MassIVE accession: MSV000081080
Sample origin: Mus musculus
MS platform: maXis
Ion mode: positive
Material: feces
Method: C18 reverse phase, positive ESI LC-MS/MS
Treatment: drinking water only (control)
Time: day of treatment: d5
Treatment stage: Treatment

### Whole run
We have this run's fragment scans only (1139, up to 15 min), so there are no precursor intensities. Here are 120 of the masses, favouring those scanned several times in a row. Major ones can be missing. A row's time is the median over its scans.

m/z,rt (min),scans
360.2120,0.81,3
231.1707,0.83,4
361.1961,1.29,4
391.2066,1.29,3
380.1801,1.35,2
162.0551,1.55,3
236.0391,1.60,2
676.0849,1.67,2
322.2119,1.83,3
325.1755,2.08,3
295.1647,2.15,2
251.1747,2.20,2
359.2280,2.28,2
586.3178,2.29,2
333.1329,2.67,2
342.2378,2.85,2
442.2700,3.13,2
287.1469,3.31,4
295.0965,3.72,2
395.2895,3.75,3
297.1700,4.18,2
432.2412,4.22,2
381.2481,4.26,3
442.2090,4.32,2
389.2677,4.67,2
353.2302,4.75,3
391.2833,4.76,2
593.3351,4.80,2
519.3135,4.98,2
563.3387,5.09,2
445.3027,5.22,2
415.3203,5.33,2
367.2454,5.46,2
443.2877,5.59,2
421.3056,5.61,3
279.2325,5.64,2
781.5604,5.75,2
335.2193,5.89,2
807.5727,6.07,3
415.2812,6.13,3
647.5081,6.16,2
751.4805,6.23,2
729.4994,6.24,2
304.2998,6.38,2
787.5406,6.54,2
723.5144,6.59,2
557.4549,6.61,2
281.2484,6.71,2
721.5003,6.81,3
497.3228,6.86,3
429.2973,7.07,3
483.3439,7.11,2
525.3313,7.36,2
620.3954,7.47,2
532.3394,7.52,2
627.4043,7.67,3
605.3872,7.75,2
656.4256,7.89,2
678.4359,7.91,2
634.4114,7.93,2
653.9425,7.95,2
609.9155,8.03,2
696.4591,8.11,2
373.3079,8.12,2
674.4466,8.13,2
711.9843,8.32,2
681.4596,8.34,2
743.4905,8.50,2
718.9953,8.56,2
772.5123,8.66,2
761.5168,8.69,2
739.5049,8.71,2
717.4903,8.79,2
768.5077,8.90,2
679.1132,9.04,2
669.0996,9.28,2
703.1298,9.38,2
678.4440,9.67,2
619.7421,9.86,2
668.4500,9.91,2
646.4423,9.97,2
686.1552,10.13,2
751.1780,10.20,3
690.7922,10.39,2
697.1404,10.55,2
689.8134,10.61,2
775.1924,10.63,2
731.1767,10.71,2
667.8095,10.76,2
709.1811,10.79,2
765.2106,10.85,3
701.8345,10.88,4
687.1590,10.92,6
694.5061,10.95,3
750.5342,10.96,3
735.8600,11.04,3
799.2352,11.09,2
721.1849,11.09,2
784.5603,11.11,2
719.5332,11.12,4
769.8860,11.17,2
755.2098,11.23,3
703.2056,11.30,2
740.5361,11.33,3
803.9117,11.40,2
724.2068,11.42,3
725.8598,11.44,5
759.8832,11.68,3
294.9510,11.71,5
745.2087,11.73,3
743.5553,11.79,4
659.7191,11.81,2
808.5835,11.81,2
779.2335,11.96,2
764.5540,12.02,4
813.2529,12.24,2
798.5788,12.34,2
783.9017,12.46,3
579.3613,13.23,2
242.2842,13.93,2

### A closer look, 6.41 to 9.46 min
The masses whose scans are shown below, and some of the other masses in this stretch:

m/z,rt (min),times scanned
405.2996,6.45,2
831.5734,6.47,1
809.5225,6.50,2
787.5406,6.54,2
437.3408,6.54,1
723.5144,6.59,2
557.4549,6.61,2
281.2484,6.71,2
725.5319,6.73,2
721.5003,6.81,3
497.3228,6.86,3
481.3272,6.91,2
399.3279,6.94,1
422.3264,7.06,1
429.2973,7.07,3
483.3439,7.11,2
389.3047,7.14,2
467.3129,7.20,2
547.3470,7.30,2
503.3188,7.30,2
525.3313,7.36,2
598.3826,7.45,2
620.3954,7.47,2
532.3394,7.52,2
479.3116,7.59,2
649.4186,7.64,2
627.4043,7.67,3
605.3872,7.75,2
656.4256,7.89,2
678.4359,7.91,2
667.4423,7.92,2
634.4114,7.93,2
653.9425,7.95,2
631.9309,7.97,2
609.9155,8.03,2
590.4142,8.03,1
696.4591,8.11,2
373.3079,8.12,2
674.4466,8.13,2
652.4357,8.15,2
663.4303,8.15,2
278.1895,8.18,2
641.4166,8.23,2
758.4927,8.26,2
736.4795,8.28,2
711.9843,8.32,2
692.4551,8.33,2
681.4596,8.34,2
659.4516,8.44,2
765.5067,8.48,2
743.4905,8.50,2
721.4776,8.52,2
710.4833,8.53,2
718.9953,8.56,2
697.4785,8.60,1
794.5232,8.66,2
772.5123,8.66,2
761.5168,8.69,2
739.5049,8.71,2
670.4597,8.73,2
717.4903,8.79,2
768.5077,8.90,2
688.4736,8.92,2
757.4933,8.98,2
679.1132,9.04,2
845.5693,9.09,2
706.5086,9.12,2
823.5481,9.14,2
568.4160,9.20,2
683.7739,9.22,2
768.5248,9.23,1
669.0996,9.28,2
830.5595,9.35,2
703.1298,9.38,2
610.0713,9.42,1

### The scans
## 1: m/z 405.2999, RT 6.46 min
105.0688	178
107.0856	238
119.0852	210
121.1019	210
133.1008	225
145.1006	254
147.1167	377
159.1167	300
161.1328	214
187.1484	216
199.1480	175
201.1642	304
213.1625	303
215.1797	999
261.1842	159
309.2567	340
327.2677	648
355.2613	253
[M+H]+ of C25H40O4. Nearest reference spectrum methyl (3alpha)-3-hydroxy-12-oxocholan-24-oate, COC(=O)CCC(C)C1CCC2C3CCC4CC(O)CCC4(C)C3CC(=O)C12C; the fit is partial, so an isomer is as likely. Class: Lipids and lipid-like molecules / Steroids and steroid derivatives.
Fragment ions:
  355.2613: C24H35O2+
  327.2677: C23H35O+
  309.2567: C23H33+
  215.1797: C16H23+
  213.1625: C16H21+
  201.1642: C15H21+
  199.1480: C15H19+
  187.1484: C14H19+
  161.1328: C12H17+
  159.1167: C12H15+
  147.1167: C11H15+
  145.1006: C11H13+
  133.1008: C10H13+
  121.1019: C9H13+
  119.0852: C9H11+
  107.0856: C8H11+
  105.0688: C8H9+

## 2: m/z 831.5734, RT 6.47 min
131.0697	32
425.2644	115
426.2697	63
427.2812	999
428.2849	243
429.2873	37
Appears at about the same time as scan 1, and together they fit one molecule, C25H40O4, as [M+H]+ there and [2M+Na]+ here. The ion is then C50H80NaO8+.

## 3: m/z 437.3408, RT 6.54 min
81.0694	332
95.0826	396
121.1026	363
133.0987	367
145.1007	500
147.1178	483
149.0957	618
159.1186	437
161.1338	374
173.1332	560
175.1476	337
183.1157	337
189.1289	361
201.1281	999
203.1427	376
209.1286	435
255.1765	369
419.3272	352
Best ion formula, uncertain: C30H45O2+. (p = 0.56).
Fragment ions:
  419.3272: C30H43O+
  255.1765: C18H23O+
  203.1427: C14H19O+
  201.1281: C14H17O+
  189.1289: C13H17O+
  183.1157: C14H15+
  175.1476: C13H19+
  173.1332: C13H17+
  161.1338: C12H17+
  149.0957: C10H13O+
  147.1178: C11H15+
  145.1007: C11H13+
  121.1026: C9H13+
  81.0694: C6H9+

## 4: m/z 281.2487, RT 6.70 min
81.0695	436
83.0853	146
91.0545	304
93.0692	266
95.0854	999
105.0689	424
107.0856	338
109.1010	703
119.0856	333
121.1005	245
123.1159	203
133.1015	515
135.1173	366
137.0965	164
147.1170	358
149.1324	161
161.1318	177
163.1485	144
Ion formula C18H33O2+; adduct and structure open. (p = 1.00). Likely class: Fatty Acyls.
Fragment ions:
  163.1485: C12H19+
  149.1324: C11H17+
  147.1170: C11H15+
  137.0965: C9H13O+
  135.1173: C10H15+
  133.1015: C10H13+
  123.1159: C9H15+
  121.1005: C9H13+
  119.0856: C9H11+
  109.1010: C8H13+
  107.0856: C8H11+
  105.0689: C8H9+
  95.0854: C7H11+
  93.0692: C7H9+
  91.0545: C7H7+
  83.0853: C6H11+
  81.0695: C6H9+

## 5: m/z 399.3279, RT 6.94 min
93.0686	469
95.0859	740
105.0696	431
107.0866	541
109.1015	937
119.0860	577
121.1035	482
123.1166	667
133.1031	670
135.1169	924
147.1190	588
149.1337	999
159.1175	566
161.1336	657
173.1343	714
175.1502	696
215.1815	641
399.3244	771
Ion formula C27H43O2+; adduct and structure open. (p = 1.00). Likely class: Steroids and steroid derivatives.
Fragment ions:
  399.3244: C27H43O2+ (precursor)
  215.1815: C16H23+
  173.1343: C13H17+
  161.1336: C12H17+
  159.1175: C12H15+
  149.1337: C11H17+
  135.1169: C10H15+
  123.1166: C9H15+
  119.0860: C9H11+
  109.1015: C8H13+
  107.0866: C8H11+
  105.0696: C8H9+
  95.0859: C7H11+
  93.0686: C7H9+

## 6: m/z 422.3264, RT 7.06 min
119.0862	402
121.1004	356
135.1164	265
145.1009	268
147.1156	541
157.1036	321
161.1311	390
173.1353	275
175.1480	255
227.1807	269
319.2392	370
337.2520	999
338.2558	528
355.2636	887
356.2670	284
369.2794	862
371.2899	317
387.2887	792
Likely formula C25H40O4 ([M+NH4]+, ion C25H44NO4+). (p = 0.93). Likely class: Steroids and steroid derivatives.
Fragment ions:
  387.2887: C25H39O3+
  369.2794: C25H37O2+
  355.2636: C24H35O2+
  337.2520: C24H33O+
  319.2392: C24H31+
  227.1807: C17H23+
  175.1480: C13H19+
  161.1311: C12H17+
  147.1156: C11H15+
  145.1009: C11H13+
  135.1164: C10H15+
  121.1004: C9H13+
  119.0862: C9H11+
Possible structures for C25H40O4 [M+NH4]+ (probability):
  COC(=O)CCC(C)C1CCC2C3CCC4CC(=O)CCC4(C)C3CC(O)C12C, p=0.22
  COC(=O)CCC(C)C1CCC2C3CCC4CC(O)CCC4(C)C3C3OC3C12C, p=0.07
  COC(=O)CCC(C)C1CCC2C3CCC4CC(O)CCC4(C)C34OC4CC12C, p=0.05
  7b-Hydroxy-3-oxo-5b-cholan-24-oate, COC(=O)CCC(C)C1CCC2C3C(O)CC4CC(=O)CCC4(C)C3CCC12C, p=0.05
  other, p=0.61

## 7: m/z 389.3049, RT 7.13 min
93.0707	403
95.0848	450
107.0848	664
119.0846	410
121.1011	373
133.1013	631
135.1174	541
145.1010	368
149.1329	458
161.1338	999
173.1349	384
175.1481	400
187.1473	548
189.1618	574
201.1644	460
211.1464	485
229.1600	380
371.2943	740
Ion formula C25H41O3+; adduct and structure open. (p = 0.98). Likely class: Steroids and steroid derivatives. A better scan would help confirm this.
Fragment ions:
  371.2943: C25H39O2+
  229.1600: C16H21O+
  211.1464: C16H19+
  201.1644: C15H21+
  189.1618: C14H21+
  187.1473: C14H19+
  175.1481: C13H19+
  161.1338: C12H17+
  149.1329: C11H17+
  145.1010: C11H13+
  135.1174: C10H15+
  133.1013: C10H13+
  121.1011: C9H13+
  119.0846: C9H11+
  107.0848: C8H11+
  95.0848: C7H11+
  93.0707: C7H9+

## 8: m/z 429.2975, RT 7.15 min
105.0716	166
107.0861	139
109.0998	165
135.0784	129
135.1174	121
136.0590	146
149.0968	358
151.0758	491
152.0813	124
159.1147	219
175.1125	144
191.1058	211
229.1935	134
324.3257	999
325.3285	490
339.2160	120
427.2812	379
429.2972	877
Small ions: 135.1174 C10H15+, 107.0861 C8H11+. No confident formula. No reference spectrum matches.

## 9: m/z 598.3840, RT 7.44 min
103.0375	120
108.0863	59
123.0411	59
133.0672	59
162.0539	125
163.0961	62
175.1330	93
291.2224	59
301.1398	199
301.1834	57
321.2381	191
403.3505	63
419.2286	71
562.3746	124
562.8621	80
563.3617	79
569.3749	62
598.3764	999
Small ions: 103.0375 C4H7O3+. No confident formula. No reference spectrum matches.

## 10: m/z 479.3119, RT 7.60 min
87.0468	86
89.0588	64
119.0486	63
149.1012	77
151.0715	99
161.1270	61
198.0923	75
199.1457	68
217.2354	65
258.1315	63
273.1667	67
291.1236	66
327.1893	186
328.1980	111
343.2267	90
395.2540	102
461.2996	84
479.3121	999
Best ion formula, uncertain: C29H44NaO4+. A better scan would help confirm this.

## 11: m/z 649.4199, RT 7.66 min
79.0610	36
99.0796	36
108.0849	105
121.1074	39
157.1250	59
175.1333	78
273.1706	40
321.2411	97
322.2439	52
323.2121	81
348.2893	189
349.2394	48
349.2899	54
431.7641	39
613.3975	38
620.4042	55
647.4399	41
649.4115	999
Losses from the precursor: 2 H2O to 613.3975. No confident formula. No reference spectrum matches.

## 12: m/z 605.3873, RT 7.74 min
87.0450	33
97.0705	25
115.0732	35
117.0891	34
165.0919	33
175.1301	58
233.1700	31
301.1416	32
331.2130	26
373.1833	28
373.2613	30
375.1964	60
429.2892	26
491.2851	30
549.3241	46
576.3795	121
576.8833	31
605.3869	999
Losses from the precursor: C4H8 to 549.3241. Small ions: 87.0450 C4H7O2+. No confident formula. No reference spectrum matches.

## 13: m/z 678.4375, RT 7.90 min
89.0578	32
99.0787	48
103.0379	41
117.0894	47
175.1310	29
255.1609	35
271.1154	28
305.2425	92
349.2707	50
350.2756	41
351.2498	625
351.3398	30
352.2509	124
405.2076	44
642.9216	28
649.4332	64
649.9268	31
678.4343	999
Small ions: 103.0379 C4H7O3+, 89.0578 C4H9O2+. No confident formula. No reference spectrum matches.

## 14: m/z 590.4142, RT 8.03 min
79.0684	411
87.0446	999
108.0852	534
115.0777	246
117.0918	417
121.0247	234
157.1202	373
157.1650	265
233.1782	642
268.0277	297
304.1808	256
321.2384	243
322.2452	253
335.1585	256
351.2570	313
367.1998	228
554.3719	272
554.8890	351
Small ions: 87.0446 C4H7O2+. No confident formula. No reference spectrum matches.

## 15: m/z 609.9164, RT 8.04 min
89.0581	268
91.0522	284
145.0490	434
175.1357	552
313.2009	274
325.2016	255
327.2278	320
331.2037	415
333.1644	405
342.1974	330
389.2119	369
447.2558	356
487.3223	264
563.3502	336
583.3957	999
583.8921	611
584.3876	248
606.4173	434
Small ions: 89.0581 C4H9O2+. Often a marker: 89.0581 (polyethylene glycol unit); isomers are possible. No confident formula. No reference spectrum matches.

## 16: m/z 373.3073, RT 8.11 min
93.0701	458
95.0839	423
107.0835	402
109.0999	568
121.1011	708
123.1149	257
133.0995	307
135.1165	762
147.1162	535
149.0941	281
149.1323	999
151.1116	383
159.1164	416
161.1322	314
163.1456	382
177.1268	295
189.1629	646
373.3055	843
Ion formula C25H41O2+; adduct and structure open. (p = 1.00). Likely class: Steroids and steroid derivatives.
Fragment ions:
  373.3055: C25H41O2+ (precursor)
  189.1629: C14H21+
  177.1268: C12H17O+
  161.1322: C12H17+
  159.1164: C12H15+
  151.1116: C10H15O+
  149.1323: C11H17+
  149.0941: C10H13O+
  147.1162: C11H15+
  135.1165: C10H15+
  133.0995: C10H13+
  123.1149: C9H15+
  121.1011: C9H13+
  109.0999: C8H13+
  107.0835: C8H11+
  95.0839: C7H11+
  93.0701: C7H9+
Possible structures (probability):
  COC(=O)CCC(C)C1CCC2C3CCC4CC(O)CCC4(C)C3CCC12C as [M+H-H2O]+, p=0.38
  COC(=O)CCC(C)C1CCC2C3CCC4CCCCC4(C)C3=CCC12C as [M+H]+, p=0.07
  COC(=O)CCC(C)C1CCC2C3CCC4CCC(O)CC4(C)C3CCC12C as [M+H-H2O]+, p=0.03
  CC(CCC(=O)OCO)C1CCC2C3CCC4CCCCC4(C)C3CCC12C as [M+H-H2O]+, p=0.03
  COC(=O)CCC(C)C1CCC2C3CCC4(O)CCCCC4(C)C3CCC12C as [M+H-H2O]+, p=0.03
  other, p=0.46

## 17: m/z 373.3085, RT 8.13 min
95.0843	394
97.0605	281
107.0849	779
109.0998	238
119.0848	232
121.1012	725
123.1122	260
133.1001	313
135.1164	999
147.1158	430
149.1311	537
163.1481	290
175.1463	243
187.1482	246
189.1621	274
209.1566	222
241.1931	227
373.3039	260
Ion formula C25H41O2+; adduct and structure open. (p = 0.99). Likely class: Steroids and steroid derivatives.
Fragment ions:
  241.1931: C18H25+
  189.1621: C14H21+
  187.1482: C14H19+
  175.1463: C13H19+
  163.1481: C12H19+
  149.1311: C11H17+
  147.1158: C11H15+
  135.1164: C10H15+
  133.1001: C10H13+
  121.1012: C9H13+
  119.0848: C9H11+
  109.0998: C8H13+
  107.0849: C8H11+
  95.0843: C7H11+

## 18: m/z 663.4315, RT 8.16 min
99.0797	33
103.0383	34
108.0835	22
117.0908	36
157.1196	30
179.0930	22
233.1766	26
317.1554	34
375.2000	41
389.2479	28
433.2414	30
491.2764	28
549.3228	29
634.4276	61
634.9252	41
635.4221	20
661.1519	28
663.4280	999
Small ions: 103.0383 C4H7O3+. No confident formula. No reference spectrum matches.

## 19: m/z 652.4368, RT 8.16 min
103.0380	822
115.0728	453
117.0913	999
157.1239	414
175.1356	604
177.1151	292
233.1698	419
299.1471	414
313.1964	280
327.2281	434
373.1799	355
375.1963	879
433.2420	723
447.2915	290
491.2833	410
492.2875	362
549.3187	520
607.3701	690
Small ions: 157.1239 C9H17O2+, 103.0380 C4H7O3+. No confident formula. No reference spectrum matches.

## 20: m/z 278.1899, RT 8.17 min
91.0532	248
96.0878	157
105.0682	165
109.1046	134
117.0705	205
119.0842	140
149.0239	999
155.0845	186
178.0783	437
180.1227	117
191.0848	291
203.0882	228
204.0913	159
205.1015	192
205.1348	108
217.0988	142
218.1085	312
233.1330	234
Ion formula C20H24N+; adduct and structure open. (p = 1.00). Likely class: Dibenzocycloheptenes.
Fragment ions:
  233.1330: C18H17+
  205.1015: C16H13+
  191.0848: C15H11+
  155.0845: C12H11+
  119.0842: C9H11+
  117.0705: C9H9+
  105.0682: C8H9+
  91.0532: C7H7+

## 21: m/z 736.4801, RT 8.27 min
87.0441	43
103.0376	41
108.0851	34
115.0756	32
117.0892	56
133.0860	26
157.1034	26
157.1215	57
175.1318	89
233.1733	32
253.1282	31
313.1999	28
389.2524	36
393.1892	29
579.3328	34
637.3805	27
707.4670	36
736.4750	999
Small ions: 103.0376 C4H7O3+, 87.0441 C4H7O2+. Formula candidates: C44H66NO8+, score 0.17. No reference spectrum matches.

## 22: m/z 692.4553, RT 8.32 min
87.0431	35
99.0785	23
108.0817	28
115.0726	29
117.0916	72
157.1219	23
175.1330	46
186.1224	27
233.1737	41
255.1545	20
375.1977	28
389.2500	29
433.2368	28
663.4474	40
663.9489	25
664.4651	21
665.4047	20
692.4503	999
Losses from the precursor: CO to 664.4651. Small ions: 108.0817 C7H10N+, 87.0431 C4H7O2+. No confident formula. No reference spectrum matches.

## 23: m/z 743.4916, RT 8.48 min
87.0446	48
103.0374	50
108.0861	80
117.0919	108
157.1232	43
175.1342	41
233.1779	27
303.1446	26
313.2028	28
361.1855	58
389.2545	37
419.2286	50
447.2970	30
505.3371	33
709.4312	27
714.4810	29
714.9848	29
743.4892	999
Small ions: 103.0374 C4H7O3+, 87.0446 C4H7O2+. No confident formula. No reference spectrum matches.

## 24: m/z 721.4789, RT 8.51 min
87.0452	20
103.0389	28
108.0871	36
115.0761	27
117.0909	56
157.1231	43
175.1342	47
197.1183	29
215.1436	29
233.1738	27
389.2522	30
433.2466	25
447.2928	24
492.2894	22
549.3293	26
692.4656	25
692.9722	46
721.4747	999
Small ions: 87.0452 C4H7O2+. No confident formula. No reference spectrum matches.

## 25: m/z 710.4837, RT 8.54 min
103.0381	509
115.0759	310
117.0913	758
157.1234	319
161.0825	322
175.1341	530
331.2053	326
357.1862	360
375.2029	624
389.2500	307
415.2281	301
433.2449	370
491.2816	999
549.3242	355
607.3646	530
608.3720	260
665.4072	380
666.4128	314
Small ions: 103.0381 C4H7O3+. Formula candidates: C39H68NO10+, score 0.16. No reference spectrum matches.

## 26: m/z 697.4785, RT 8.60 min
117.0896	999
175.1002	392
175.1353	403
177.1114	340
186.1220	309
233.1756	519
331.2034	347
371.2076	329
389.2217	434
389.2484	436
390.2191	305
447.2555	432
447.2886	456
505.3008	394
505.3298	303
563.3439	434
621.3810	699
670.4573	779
No confident formula. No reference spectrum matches.

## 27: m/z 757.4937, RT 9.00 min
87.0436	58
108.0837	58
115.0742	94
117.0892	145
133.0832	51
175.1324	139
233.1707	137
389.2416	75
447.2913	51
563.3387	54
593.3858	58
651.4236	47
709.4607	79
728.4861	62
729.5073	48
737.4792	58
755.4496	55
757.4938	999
Small ions: 87.0436 C4H7O2+. No confident formula. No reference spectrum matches.

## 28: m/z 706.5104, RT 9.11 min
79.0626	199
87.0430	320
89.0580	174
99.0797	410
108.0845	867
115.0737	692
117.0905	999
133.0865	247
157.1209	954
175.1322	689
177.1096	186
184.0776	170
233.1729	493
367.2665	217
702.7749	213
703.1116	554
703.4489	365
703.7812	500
Small ions: 89.0580 C4H9O2+, 87.0430 C4H7O2+. Often a marker: 89.0580 (polyethylene glycol unit); isomers are possible. No confident formula. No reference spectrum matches.

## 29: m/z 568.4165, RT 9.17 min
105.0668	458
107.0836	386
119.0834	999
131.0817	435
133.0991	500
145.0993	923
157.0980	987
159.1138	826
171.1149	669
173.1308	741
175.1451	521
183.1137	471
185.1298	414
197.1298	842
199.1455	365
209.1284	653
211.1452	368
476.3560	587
Formula candidates: C30H59NNaO7+, score 0.11. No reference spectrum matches.

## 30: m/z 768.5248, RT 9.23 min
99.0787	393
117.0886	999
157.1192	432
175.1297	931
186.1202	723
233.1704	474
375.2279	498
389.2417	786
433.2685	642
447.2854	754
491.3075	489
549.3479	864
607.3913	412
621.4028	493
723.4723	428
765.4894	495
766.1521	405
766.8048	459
Losses from the precursor: C2H7N to 723.4723. No confident formula. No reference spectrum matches.

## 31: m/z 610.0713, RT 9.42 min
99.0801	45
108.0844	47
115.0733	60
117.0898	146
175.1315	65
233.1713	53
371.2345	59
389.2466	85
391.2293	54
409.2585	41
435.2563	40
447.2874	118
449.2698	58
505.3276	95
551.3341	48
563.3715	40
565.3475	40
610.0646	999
No confident formula. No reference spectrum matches.

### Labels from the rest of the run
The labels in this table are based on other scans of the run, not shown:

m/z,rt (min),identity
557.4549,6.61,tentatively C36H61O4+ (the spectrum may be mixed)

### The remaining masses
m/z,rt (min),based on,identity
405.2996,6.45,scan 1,"tentatively methyl (3alpha)-3-hydroxy-12-oxocholan-24-oate or an isomer, C25H40O4 [M+H]+"
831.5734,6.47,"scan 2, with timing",probably [2M+Na]+ of the molecule that gives 405.2996 (C25H40O4)
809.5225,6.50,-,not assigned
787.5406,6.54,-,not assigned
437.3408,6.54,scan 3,tentatively C30H45O2+
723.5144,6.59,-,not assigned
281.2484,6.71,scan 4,C18H33O2+
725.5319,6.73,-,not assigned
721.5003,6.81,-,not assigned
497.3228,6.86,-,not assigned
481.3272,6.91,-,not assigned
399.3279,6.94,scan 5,C27H43O2+
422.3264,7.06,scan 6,probably C25H40O4 [M+NH4]+
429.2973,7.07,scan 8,not assigned
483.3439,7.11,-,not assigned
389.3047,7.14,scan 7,probably C25H41O3+
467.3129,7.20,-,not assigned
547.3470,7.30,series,"probably an ethoxylated polymer, one of a series 44.026 Da apart in neutral mass"
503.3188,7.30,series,"probably an ethoxylated polymer, one of a series 44.026 Da apart in neutral mass"
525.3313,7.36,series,"probably an ethoxylated polymer, one of a series 44.026 Da apart in neutral mass"
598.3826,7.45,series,"probably an ethoxylated polymer, one of a series 44.026 Da apart in neutral mass"
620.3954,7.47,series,"probably an ethoxylated polymer, one of a series 44.026 Da apart in neutral mass"
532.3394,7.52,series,"probably an ethoxylated polymer, one of a series 44.026 Da apart in neutral mass"
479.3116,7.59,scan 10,tentatively C29H44NaO4+
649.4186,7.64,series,"probably an ethoxylated polymer, one of a series 44.026 Da apart in neutral mass"
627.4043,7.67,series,"probably an ethoxylated polymer, one of a series 44.026 Da apart in neutral mass"
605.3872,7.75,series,"probably an ethoxylated polymer, one of a series 44.026 Da apart in neutral mass"
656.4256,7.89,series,"probably an ethoxylated polymer, one of a series 44.026 Da apart in neutral mass"
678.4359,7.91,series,"probably an ethoxylated polymer, one of a series 44.026 Da apart in neutral mass"
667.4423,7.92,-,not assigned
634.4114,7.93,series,"probably an ethoxylated polymer, one of a series 44.026 Da apart in neutral mass"
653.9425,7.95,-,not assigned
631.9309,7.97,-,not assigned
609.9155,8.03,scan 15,not assigned
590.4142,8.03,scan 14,not assigned
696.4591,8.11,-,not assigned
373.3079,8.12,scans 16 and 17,C25H41O2+
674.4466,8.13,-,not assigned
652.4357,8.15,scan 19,not assigned
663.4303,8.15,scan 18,not assigned
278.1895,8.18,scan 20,C20H24N+
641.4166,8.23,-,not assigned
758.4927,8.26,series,"probably an ethoxylated polymer, one of a series 44.026 Da apart in neutral mass"
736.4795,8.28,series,"probably an ethoxylated polymer, one of a series 44.026 Da apart in neutral mass"
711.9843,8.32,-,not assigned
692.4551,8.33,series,"probably an ethoxylated polymer, one of a series 44.026 Da apart in neutral mass"
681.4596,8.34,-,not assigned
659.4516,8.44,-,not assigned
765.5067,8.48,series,"probably an ethoxylated polymer, one of a series 44.026 Da apart in neutral mass"
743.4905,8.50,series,"probably an ethoxylated polymer, one of a series 44.026 Da apart in neutral mass"
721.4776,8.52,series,"probably an ethoxylated polymer, one of a series 44.026 Da apart in neutral mass"
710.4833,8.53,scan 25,not assigned
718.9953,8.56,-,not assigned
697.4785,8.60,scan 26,not assigned
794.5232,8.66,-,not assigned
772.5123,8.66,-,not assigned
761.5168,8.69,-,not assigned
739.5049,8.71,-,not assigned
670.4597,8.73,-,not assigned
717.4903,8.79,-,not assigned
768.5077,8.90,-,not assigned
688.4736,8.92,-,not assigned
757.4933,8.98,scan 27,not assigned
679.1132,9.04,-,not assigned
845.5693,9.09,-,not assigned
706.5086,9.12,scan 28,not assigned
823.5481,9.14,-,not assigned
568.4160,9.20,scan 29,not assigned
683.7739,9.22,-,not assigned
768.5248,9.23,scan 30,not assigned
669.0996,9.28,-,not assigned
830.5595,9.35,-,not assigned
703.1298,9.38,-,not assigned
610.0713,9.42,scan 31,not assigned

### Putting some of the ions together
- At 6.45 min, 2 masses probably come from one molecule, tentatively methyl (3alpha)-3-hydroxy-12-oxocholan-24-oate or an isomer (C25H40O4): 405.2996 [M+H]+ and 831.5734 [2M+Na]+.